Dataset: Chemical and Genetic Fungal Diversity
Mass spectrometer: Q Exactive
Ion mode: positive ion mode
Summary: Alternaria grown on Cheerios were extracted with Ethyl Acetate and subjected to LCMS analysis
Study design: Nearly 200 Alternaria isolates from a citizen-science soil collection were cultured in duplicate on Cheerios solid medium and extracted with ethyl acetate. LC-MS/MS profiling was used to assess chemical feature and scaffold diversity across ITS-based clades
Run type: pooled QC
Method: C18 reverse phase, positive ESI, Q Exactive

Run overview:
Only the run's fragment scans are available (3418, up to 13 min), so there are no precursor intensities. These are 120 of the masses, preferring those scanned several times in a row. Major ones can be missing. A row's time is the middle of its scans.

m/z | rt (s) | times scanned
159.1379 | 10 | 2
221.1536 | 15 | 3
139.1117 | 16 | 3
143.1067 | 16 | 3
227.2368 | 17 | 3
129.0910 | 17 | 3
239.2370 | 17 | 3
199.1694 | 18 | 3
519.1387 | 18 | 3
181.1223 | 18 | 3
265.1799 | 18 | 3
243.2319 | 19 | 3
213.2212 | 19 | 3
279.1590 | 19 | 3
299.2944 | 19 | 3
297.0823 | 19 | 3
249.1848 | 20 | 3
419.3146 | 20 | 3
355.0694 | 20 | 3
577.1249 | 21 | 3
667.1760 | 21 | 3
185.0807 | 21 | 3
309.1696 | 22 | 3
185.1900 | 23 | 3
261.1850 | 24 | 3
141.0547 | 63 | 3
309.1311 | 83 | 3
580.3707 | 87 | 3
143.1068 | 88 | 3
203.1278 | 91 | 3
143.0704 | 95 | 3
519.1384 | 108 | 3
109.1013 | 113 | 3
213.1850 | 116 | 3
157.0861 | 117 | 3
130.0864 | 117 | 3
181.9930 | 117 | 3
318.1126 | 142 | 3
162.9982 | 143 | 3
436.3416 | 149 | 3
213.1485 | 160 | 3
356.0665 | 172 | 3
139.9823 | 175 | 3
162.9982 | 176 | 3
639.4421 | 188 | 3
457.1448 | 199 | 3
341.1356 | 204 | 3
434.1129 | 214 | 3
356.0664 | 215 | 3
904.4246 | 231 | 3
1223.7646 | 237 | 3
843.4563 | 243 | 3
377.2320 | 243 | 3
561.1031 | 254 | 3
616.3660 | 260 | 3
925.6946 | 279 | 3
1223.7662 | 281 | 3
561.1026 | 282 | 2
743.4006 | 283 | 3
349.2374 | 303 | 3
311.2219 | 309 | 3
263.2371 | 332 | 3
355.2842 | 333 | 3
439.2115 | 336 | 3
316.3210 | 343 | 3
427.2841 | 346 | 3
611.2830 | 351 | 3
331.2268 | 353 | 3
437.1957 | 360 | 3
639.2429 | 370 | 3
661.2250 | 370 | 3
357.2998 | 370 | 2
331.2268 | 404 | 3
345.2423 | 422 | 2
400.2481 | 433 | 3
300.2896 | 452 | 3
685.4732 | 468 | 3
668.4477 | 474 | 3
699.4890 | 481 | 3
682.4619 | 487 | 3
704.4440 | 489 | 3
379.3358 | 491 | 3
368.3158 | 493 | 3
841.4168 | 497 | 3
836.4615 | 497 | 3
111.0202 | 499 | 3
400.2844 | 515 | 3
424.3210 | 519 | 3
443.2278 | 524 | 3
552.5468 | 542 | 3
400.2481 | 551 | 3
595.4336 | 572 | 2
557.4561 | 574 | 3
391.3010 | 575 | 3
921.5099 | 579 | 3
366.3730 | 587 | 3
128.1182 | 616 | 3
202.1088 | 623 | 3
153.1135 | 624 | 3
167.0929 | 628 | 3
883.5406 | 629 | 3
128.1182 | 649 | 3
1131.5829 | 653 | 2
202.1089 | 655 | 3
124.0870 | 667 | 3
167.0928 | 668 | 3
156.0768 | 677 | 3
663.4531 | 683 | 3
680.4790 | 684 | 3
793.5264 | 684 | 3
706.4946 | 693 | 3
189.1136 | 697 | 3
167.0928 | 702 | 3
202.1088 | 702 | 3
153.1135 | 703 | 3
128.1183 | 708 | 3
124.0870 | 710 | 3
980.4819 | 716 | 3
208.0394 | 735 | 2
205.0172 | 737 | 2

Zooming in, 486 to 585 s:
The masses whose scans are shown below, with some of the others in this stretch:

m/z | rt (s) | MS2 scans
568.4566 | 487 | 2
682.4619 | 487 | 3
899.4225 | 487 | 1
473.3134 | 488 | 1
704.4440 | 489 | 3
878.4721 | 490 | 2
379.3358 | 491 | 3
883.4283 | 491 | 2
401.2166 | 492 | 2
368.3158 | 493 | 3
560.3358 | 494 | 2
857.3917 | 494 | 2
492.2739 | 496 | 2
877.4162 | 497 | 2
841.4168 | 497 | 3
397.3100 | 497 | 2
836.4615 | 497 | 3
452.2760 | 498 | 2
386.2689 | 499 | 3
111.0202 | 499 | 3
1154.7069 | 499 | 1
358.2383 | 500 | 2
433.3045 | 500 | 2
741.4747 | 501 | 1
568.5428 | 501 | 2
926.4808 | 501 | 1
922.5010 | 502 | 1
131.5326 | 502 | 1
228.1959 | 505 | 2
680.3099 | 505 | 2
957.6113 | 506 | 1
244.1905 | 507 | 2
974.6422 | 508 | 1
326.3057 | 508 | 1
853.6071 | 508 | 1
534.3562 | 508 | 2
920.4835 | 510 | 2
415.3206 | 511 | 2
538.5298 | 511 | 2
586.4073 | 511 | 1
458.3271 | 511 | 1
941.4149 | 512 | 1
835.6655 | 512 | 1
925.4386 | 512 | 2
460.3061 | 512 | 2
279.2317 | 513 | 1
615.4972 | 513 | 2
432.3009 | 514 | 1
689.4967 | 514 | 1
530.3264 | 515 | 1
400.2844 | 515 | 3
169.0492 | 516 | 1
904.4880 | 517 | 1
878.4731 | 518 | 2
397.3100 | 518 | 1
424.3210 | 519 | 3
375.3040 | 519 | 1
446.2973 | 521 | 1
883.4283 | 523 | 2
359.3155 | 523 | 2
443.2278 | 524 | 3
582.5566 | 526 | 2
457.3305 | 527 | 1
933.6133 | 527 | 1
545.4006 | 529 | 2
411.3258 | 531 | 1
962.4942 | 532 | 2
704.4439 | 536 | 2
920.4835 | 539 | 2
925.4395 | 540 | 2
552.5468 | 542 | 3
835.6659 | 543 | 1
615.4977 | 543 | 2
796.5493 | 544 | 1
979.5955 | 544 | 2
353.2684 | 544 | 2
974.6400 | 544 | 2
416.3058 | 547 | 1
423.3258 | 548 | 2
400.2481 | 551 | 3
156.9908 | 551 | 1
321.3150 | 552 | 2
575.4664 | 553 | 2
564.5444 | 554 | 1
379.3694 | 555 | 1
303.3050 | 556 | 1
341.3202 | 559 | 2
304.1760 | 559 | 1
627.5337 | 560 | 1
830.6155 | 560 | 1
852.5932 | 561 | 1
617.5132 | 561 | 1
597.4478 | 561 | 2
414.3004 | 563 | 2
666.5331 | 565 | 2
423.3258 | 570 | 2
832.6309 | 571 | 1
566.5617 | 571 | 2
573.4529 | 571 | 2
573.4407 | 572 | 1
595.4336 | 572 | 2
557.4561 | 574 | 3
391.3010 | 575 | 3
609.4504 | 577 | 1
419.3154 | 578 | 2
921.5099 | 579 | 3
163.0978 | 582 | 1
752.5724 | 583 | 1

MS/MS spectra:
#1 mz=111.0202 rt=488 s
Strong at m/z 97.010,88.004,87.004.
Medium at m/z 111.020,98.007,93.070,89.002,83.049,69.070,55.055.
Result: No confident match or formula.

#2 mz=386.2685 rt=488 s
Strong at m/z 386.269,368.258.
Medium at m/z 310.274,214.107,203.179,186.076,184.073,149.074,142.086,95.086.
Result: Neutral losses: H2O to 368.258. Small ions: 142.086 C7H12NO2+, 95.086 C7H11+.

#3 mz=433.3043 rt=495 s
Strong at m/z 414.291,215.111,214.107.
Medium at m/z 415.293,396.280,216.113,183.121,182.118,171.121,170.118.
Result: Small ions: 170.118 C9H16NO2+.

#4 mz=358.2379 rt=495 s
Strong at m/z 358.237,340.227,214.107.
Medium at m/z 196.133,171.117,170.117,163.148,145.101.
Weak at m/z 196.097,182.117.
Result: Neutral losses: H2O to 340.227. Small ions: 171.117 C13H15+, 170.117 C9H16NO2+, 163.148 C12H19+, 145.101 C11H13+.

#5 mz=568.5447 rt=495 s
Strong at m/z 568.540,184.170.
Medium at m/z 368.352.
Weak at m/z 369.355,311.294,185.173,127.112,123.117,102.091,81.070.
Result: Tentative formulas, best first: C39H70NO+, score 0.72. Top candidate: [M+H]+ of C39H69NO. If C39H70NO+: assigned product ions: 184.170 C11H22NO+, 127.112 C8H15O+, 123.117 C9H15+, 102.091 C5H12NO+.

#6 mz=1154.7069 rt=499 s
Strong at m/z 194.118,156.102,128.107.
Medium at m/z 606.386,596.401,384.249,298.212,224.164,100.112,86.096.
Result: Tentatively Clavariopsin G, CCC(C)C1C(=O)N(C)C(CC(C)C)C(=O)NCC(=O)N(C)C(C(C)C)C(=O)NC(Cc2ccc(OC)cc2)C(=O)OC(C(C)C)C(=O)N2CCCCC2C(=O)N(C)C(C(C)C)C(=O)NC(C(C)C)C(=O)N(C)C(CC(=O)O)C(=O)N1C or a related isomer (C59H95N9O14, [M+H]+). Confidence 0.52.
Assigned peaks:
m/z 384.249 C19H34N3O5+
m/z 298.212 C15H28N3O3+
m/z 224.164 C13H22NO2+
m/z 194.118 C11H16NO2+
m/z 156.102 C8H14NO2+
m/z 128.107 C7H14NO+
m/z 100.112 C6H14N+
m/z 86.096 C5H12N+

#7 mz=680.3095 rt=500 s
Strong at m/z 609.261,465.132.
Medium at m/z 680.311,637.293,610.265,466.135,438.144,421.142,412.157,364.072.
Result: Unknown.

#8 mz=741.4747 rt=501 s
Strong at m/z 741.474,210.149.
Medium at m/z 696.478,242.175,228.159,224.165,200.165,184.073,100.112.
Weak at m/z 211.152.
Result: Ion formula probably C38H70NaO12+. Another ion of the same compound would help confirm this. Some main peaks are unassigned, so the spectrum may be mixed.

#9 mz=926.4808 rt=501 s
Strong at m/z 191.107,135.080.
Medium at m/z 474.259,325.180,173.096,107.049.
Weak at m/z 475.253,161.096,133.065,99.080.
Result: Tentatively CC(C)(c1ccc(OCC(O)COc2ccc(C(C)(C)c3ccc(OCC4CO4)cc3)cc2)cc1)c1ccc(OCC(O)COc2ccc(C(C)(C)c3ccc(OCC4CO4)cc3)cc2)cc1 (C57H64O10, [M+NH4]+). Confidence 0.65.
Structure candidates for C57H64O10 [M+NH4]+, most likely first:
CC(C)(c1ccc(OCC(O)COc2ccc(C(C)(C)c3ccc(OCC4CO4)cc3)cc2)cc1)c1ccc(OCC(O)COc2ccc(C(C)(C)c3ccc(OCC4CO4)cc3)cc2)cc1 0.65
not listed 0.35
Assigned peaks:
m/z 475.253 C23H39O10+
m/z 325.180 C21H25O3+
m/z 191.107 C12H15O2+
m/z 173.096 C12H13O+
m/z 161.096 C11H13O+
m/z 135.080 C9H11O+
m/z 133.065 C9H9O+
m/z 107.049 C7H7O+
m/z 99.080 C6H11O+

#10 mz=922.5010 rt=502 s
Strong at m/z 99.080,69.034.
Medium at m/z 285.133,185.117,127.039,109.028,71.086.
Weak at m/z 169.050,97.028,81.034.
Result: Ion formula probably C44H76NO19+. Confidence 0.56.
Assigned peaks:
m/z 285.133 C14H21O6+
m/z 185.117 C10H17O3+
m/z 169.050 C8H9O4+
m/z 127.039 C6H7O3+
m/z 109.028 C6H5O2+
m/z 99.080 C6H11O+
m/z 97.028 C5H5O2+
m/z 81.034 C5H5O+
m/z 71.086 C5H11+
m/z 69.034 C4H5O+

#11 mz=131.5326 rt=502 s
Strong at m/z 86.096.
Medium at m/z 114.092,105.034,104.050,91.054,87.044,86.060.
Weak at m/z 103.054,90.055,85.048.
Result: No annotation.

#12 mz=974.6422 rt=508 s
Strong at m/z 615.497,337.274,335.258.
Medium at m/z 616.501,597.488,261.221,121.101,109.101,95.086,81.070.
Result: Small ions: 109.101 C8H13+, 95.086 C7H11+, 81.070 C6H9+.

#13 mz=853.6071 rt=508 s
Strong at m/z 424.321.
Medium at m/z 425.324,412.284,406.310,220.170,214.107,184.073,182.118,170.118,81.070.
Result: Small ions: 170.118 C9H16NO2+, 81.070 C6H9+.

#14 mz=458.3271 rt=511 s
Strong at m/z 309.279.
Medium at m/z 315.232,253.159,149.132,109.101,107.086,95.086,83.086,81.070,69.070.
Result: Tentatively Jiangxienone, CC(C)C(C)C=CC(C)C1CCC2C(=CC(=O)OC3(C)CCC=CC3=O)C(=O)CCC21C (C28H40O4, [M+NH4]+). Confidence 0.56.
Structure candidates for C28H40O4 [M+NH4]+, most likely first:
Jiangxienone, CC(C)C(C)C=CC(C)C1CCC2C(=CC(=O)OC3(C)CCC=CC3=O)C(=O)CCC21C 0.56
not listed 0.44
Assigned peaks:
m/z 315.232 C21H31O2+ (C7H13NO2 lost)
m/z 309.279 C20H37O2+ (C8H7NO2 lost)
m/z 253.159 C18H21O+
m/z 149.132 C11H17+
m/z 109.101 C8H13+
m/z 107.086 C8H11+
m/z 95.086 C7H11+
m/z 83.086 C6H11+
m/z 81.070 C6H9+
m/z 69.070 C5H9+

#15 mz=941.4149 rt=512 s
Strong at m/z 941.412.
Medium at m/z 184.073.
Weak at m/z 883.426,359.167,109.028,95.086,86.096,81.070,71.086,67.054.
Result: Small ions: 109.028 C6H5O2+, 95.086 C7H11+, 86.096 C5H12N+, 81.070 C6H9+, 71.086 C5H11+, 67.054 C5H7+.

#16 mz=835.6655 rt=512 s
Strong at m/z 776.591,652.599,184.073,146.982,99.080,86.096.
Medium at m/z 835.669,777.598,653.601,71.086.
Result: Probably SM 42:2;O2, C47H93N2O6P, as [M+Na]+. Confidence 0.87.
Assigned peaks:
m/z 835.669 C47H93N2NaO6P+ (precursor)
m/z 776.591 C44H84NNaO6P+ (C3H9N lost)
m/z 652.599 C42H79NNaO2+ (C5H14NO4P lost)
m/z 146.982 C2H5NaO4P+
m/z 99.080 C6H11O+
m/z 86.096 C5H12N+
m/z 71.086 C5H11+

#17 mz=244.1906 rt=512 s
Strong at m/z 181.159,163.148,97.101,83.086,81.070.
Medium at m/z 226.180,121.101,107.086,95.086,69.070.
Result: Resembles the [M+H]+ spectrum of Brassylic acid (O=C(O)CCCCCCCCCCCC(=O)O, m/z 245.1747); the precursor differs by +HN -O. So [M+H]+ of C13H25NO3. Reads as O replaced by NH (such as acid to amide). The formula is firmer than the structure.
Assigned peaks:
m/z 226.180 C13H24NO2+ (H2O lost)
m/z 181.159 C12H21O+ (CH5NO2 lost)
m/z 163.148 C12H19+
m/z 107.086 C8H11+
m/z 97.101 C7H13+ (C6H13NO3 lost)
m/z 95.086 C7H11+ (C6H15NO3 lost)
m/z 83.086 C6H11+ (C7H15NO3 lost)
m/z 81.070 C6H9+ (C7H17NO3 lost)
m/z 69.070 C5H9+ (C8H17NO3 lost)

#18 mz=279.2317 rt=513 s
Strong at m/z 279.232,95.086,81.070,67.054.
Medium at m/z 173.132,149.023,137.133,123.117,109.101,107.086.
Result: Composition C18H31O2+; not identified further. Confidence 1.00. Likely class: Fatty Acyls.
Assigned peaks:
m/z 279.232 C18H31O2+ (precursor)
m/z 137.133 C10H17+ (C8H14O2 lost)
m/z 123.117 C9H15+ (C9H16O2 lost)
m/z 109.101 C8H13+ (C10H18O2 lost)
m/z 107.086 C8H11+ (C10H20O2 lost)
m/z 95.086 C7H11+ (C11H20O2 lost)
m/z 81.070 C6H9+ (C12H22O2 lost)
m/z 67.054 C5H7+

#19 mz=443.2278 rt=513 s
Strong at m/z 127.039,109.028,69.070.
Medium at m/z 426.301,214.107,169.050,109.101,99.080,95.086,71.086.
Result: Composition C22H35O9+; not identified further. Confidence 0.93.
Assigned peaks:
m/z 169.050 C8H9O4+
m/z 127.039 C6H7O3+
m/z 109.101 C8H13+
m/z 109.028 C6H5O2+
m/z 99.080 C6H11O+
m/z 95.086 C7H11+
m/z 71.086 C5H11+
m/z 69.070 C5H9+

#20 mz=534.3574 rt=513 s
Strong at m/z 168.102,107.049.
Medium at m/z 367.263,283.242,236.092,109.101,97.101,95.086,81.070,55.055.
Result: The ion is best explained as C34H48NO4+.
Assigned peaks:
m/z 367.263 C25H35O2+ (C9H13NO2 lost)
m/z 283.242 C21H31+
m/z 236.092 C12H14NO4+
m/z 168.102 C9H14NO2+
m/z 109.101 C8H13+
m/z 107.049 C7H7O+
m/z 97.101 C7H13+
m/z 95.086 C7H11+
m/z 81.070 C6H9+
m/z 55.055 C4H7+

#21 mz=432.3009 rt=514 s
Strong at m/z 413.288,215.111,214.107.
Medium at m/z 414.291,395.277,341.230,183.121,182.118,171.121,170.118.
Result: Small ions: 170.118 C9H16NO2+.

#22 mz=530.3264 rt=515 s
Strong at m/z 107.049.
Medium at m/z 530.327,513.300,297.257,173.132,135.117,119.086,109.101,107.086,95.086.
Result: Composition C34H44NO4+; not identified further. Confidence 0.91.
Assigned peaks:
m/z 530.327 C34H44NO4+ (precursor)
m/z 513.300 C34H41O4+ (NH3 lost)
m/z 297.257 C22H33+
m/z 173.132 C13H17+
m/z 135.117 C10H15+
m/z 119.086 C9H11+
m/z 109.101 C8H13+
m/z 107.086 C8H11+
m/z 107.049 C7H7O+
m/z 95.086 C7H11+

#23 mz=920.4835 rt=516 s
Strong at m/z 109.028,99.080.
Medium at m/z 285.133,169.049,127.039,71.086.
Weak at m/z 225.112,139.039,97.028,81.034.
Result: C44H74NO19+; most likely C44H70O19 as [M+NH4]+. No structure assigned. Confidence 0.92. Likely class: Saccharolipids.
Assigned peaks:
m/z 285.133 C14H21O6+
m/z 169.049 C8H9O4+
m/z 139.039 C7H7O3+
m/z 127.039 C6H7O3+
m/z 109.028 C6H5O2+
m/z 99.080 C6H11O+
m/z 97.028 C5H5O2+
m/z 81.034 C5H5O+
m/z 71.086 C5H11+

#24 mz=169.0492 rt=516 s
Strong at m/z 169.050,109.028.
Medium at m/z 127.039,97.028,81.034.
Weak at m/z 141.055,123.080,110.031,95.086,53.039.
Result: Composition C8H9O4+; not identified further. May be an in-source fragment. Confidence 0.99.
Assigned peaks:
m/z 169.050 C8H9O4+ (precursor)
m/z 141.055 C7H9O3+ (CO lost)
m/z 127.039 C6H7O3+ (C2H2O lost)
m/z 109.028 C6H5O2+ (C2H4O2 lost)
m/z 97.028 C5H5O2+ (C3H4O2 lost)
m/z 81.034 C5H5O+ (C3H4O3 lost)

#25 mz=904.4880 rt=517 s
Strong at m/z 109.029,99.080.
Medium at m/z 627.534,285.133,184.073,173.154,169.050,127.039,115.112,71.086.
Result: Small ions: 173.154 C10H21O2+, 169.050 C8H9O4+, 127.039 C6H7O3+, 115.112 C7H15O+, 109.029 C6H5O2+, 99.080 C6H11O+, 71.086 C5H11+.

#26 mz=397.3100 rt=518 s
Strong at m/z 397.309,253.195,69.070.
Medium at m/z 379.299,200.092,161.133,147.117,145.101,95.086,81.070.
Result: Composition C27H41O2+; not identified further. Confidence 0.99.
Assigned peaks:
m/z 397.309 C27H41O2+ (precursor)
m/z 379.299 C27H39O+ (H2O lost)
m/z 253.195 C19H25+ (C8H16O2 lost)
m/z 161.133 C12H17+
m/z 147.117 C11H15+
m/z 145.101 C11H13+
m/z 95.086 C7H11+
m/z 81.070 C6H9+
m/z 69.070 C5H9+

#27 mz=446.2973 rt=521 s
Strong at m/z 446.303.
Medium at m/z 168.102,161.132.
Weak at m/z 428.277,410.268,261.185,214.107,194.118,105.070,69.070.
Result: Small ions: 161.132 C12H17+, 105.070 C8H9+, 69.070 C5H9+.

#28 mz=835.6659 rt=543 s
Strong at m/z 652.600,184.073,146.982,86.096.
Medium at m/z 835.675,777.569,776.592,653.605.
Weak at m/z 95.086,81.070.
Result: C47H93N2NaO6P+; most likely C47H93N2O6P as [M+Na]+. No structure assigned. Confidence 0.89. Likely class: Sphingolipids.
Assigned peaks:
m/z 835.675 C47H93N2NaO6P+ (precursor)
m/z 776.592 C44H84NNaO6P+ (C3H9N lost)
m/z 652.600 C42H79NNaO2+ (C5H14NO4P lost)
m/z 146.982 C2H5NaO4P+
m/z 95.086 C7H11+
m/z 86.096 C5H12N+
m/z 81.070 C6H9+

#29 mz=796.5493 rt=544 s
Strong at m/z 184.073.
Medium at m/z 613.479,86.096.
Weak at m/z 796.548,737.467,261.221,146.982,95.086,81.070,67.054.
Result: C44H79NO9P+; most likely C44H78NO9P as [M+H]+. No structure assigned. Confidence 0.81.
Assigned peaks:
m/z 796.548 C44H79NO9P+ (precursor)
m/z 613.479 C32H70O8P+ (C12H9NO lost)
m/z 261.221 C18H29O+
m/z 184.073 C5H15NO4P+
m/z 95.086 C7H11+
m/z 86.096 C5H12N+
m/z 81.070 C6H9+
m/z 67.054 C5H7+

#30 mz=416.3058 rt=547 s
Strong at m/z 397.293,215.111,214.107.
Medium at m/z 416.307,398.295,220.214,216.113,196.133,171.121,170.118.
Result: Small ions: 170.118 C9H16NO2+.

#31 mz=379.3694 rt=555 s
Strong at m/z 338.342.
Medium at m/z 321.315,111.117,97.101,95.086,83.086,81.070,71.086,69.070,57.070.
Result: Small ions: 111.117 C8H15+, 97.101 C7H13+, 95.086 C7H11+, 83.086 C6H11+, 81.070 C6H9+, 71.086 C5H11+, 69.070 C5H9+, 57.070 C4H9+. Tentative formulas, best first: C24H47N2O+, score 0.28.

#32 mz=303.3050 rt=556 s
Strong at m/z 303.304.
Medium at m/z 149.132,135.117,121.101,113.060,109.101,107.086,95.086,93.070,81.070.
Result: Composition C22H39+; not identified further. Another ion of the same compound would help confirm this. Confidence 0.94.
Assigned peaks:
m/z 303.304 C22H39+ (precursor)
m/z 149.132 C11H17+ (C11H22 lost)
m/z 135.117 C10H15+ (C12H24 lost)
m/z 109.101 C8H13+ (C14H26 lost)
m/z 107.086 C8H11+ (C14H28 lost)
m/z 95.086 C7H11+
m/z 93.070 C7H9+
m/z 81.070 C6H9+

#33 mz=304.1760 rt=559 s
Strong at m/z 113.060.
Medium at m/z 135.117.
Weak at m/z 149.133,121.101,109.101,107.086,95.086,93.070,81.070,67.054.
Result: Tentatively C=C(C)C(=O)OCCOCCOCCOC(=O)C(=C)C (C14H22O6, [M+NH4]+). Confidence 0.68.
Structure candidates for C14H22O6 [M+NH4]+, most likely first:
C=C(C)C(=O)OCCOCCOCCOC(=O)C(=C)C 0.68
not listed 0.32
Assigned peaks:
m/z 149.133 C11H17+ (C3H9NO6 lost)
m/z 135.117 C10H15+ (C4H11NO6 lost)
m/z 113.060 C6H9O2+ (C8H17NO4 lost)
m/z 109.101 C8H13+ (C6H13NO6 lost)
m/z 107.086 C8H11+ (C6H15NO6 lost)
m/z 95.086 C7H11+
m/z 93.070 C7H9+
m/z 81.070 C6H9+

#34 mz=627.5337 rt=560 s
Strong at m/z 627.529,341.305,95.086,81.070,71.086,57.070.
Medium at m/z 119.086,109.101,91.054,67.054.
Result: Tentative formulas, best first: C41H71O4+, score 0.78. If C41H71O4+: fragments: 341.305 C21H41O3+, 119.086 C9H11+, 109.101 C8H13+, 95.086 C7H11+, 91.054 C7H7+, 81.070 C6H9+, 71.086 C5H11+, 67.054 C5H7+, 57.070 C4H9+.

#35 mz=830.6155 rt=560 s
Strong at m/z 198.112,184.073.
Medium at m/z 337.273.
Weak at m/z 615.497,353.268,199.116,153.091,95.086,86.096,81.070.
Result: Small ions: 95.086 C7H11+, 86.096 C5H12N+, 81.070 C6H9+.

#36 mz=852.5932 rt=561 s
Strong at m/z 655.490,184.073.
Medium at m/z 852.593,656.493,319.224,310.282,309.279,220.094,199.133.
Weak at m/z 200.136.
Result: Not annotated.

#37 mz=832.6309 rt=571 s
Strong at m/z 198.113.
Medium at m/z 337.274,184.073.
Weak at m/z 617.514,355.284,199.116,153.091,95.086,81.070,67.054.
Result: Small ions: 95.086 C7H11+, 81.070 C6H9+.

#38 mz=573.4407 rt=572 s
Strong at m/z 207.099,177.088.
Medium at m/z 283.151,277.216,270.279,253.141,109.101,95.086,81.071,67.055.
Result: Small ions: 109.101 C8H13+, 95.086 C7H11+.

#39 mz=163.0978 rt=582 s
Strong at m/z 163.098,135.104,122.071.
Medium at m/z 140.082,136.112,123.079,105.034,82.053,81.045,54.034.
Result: Composition C8H11N4+; not identified further. Confidence 1.00.
Assigned peaks:
m/z 163.098 C8H11N4+ (precursor)
m/z 123.079 C6H9N3+•
m/z 122.071 C6H8N3+ (C2H3N lost)
m/z 81.045 C4H5N2+ (C4H6N2 lost)
m/z 54.034 C3H4N+ (C5H7N3 lost)

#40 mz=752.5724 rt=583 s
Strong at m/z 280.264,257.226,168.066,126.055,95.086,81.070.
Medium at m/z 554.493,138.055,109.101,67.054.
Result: Small ions: 168.066 C8H10NO3+, 138.055 C7H8NO2+, 126.055 C6H8NO2+, 109.101 C8H13+, 95.086 C7H11+, 81.070 C6H9+, 67.054 C5H7+.

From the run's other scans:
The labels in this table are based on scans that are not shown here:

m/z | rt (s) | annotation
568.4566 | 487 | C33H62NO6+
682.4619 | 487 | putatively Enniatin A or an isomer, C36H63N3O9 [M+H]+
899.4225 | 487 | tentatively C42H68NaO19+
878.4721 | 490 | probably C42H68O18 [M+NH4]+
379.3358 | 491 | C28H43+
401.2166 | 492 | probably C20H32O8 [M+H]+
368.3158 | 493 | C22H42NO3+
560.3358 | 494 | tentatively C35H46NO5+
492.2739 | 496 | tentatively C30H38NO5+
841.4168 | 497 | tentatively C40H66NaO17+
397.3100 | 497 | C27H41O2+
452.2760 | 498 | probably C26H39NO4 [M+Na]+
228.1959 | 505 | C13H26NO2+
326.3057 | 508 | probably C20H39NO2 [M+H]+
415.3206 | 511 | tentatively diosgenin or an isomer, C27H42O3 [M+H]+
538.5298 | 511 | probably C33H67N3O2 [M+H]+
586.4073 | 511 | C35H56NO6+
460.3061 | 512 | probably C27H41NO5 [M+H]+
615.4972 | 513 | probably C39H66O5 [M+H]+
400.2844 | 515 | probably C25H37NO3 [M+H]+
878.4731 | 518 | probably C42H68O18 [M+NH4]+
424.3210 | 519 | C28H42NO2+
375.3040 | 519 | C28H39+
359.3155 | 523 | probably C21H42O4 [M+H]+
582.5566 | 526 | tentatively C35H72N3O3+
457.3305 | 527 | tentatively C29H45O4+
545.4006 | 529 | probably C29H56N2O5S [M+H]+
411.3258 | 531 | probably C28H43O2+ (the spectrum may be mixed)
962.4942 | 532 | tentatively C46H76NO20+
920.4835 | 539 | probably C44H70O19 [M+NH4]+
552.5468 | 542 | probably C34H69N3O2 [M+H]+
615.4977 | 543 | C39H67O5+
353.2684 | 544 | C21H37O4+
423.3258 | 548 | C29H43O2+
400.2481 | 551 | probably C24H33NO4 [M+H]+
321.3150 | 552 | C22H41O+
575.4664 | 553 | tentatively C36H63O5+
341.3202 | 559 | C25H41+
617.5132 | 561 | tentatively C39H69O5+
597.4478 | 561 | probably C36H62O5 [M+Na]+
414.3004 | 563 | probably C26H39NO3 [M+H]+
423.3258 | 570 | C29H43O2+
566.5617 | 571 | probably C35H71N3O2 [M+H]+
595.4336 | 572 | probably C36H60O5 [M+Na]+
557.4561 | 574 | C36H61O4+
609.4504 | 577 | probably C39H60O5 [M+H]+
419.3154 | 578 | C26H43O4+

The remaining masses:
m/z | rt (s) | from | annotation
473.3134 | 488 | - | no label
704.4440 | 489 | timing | probably [M+Na]+ of the molecule that gives 682.4619 (putatively Enniatin A or an isomer)
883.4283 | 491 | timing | probably [M+Na]+ of the molecule that gives 878.4721 (C42H68O18)
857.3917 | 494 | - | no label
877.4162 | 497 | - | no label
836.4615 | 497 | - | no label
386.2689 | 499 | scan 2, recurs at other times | no label (perhaps background, or a peak's tail)
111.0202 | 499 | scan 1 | no label
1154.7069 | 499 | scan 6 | tentatively Clavariopsin G or an isomer, C59H95N9O14 [M+H]+
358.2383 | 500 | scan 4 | no label
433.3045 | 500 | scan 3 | no label
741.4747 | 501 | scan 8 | tentatively C38H70NaO12+ (the spectrum may be mixed)
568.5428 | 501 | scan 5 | no label
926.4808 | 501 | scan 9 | tentatively CC(C)(c1ccc(OCC(O)COc2ccc(C(C)(C)c3ccc(OCC4CO4)cc3)cc2)cc1)c1ccc(OCC(O)COc2ccc(C(C)(C)c3ccc(OCC4CO4)cc3)cc2)cc1, C57H64O10 [M+NH4]+, usually a lab contaminant
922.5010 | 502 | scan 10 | tentatively C44H76NO19+
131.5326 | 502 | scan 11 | no label
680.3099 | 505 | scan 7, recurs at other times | no label (perhaps background, or a peak's tail)
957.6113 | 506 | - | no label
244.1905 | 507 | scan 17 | probably C13H25NO3 [M+H]+
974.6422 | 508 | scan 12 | no label
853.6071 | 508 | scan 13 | no label
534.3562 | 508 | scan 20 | C34H48NO4+
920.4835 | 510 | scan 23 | probably C44H70O19 [M+NH4]+
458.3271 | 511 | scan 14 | tentatively Jiangxienone, C28H40O4 [M+NH4]+
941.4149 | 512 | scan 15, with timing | probably [M+K]+ of the molecule that gives 920.4835 (C44H70O19)
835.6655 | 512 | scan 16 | likely SM 42:2;O2, C47H93N2O6P [M+Na]+
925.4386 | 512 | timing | probably [M+Na]+ of the molecule that gives 920.4835 (C44H70O19)
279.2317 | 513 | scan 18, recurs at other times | C18H31O2+ (perhaps background, or a peak's tail)
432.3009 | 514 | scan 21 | no label
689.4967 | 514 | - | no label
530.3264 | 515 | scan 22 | C34H44NO4+
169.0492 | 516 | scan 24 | C8H9O4+
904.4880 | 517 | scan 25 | no label
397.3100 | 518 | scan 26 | C27H41O2+
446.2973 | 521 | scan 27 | no label
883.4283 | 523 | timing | probably [M+Na]+ of the molecule that gives 878.4731 (C42H68O18)
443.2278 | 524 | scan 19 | C22H35O9+
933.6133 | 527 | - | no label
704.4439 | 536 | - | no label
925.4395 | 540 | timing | probably [M+Na]+ of the molecule that gives 920.4835 (C44H70O19)
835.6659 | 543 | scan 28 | probably C47H93N2O6P [M+Na]+
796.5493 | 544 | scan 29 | probably C44H78NO9P [M+H]+
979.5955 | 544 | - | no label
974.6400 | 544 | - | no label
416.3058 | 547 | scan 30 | no label
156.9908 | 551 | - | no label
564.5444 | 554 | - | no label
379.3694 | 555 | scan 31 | no label
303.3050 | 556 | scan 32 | probably C22H39+
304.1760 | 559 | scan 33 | tentatively C=C(C)C(=O)OCCOCCOCCOC(=O)C(=C)C, C14H22O6 [M+NH4]+, usually a lab contaminant
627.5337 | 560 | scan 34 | no label
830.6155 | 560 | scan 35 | no label
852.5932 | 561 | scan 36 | no label
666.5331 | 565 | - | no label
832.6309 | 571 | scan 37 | no label
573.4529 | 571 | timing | probably [M+H]+ of the molecule that gives 595.4336 (C36H60O5)
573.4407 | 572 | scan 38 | no label
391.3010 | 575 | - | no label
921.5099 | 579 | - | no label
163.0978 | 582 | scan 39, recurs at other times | C8H11N4+ (perhaps background, or a peak's tail)
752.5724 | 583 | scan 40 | no label

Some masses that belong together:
- At 487 s, 2 masses probably come from one molecule, putatively Enniatin A or an isomer (C36H63N3O9): 682.4619 [M+H]+ and 704.4440 [M+Na]+.
- At 490 s, 2 masses probably come from one molecule, C42H68O18: 878.4721 [M+NH4]+ and 883.4283 [M+Na]+.
- At 510 s, 3 masses probably come from one molecule, C44H70O19: 920.4835 [M+NH4]+, 925.4386 [M+Na]+ and 941.4149 [M+K]+.
- At 518 s, 2 masses probably come from one molecule, C42H68O18: 878.4731 [M+NH4]+ and 883.4283 [M+Na]+.
- At 539 s, 2 masses probably come from one molecule, C44H70O19: 920.4835 [M+NH4]+ and 925.4395 [M+Na]+.
- At 572 s, 2 masses probably come from one molecule, C36H60O5: 595.4336 [M+Na]+ and 573.4529 [M+H]+.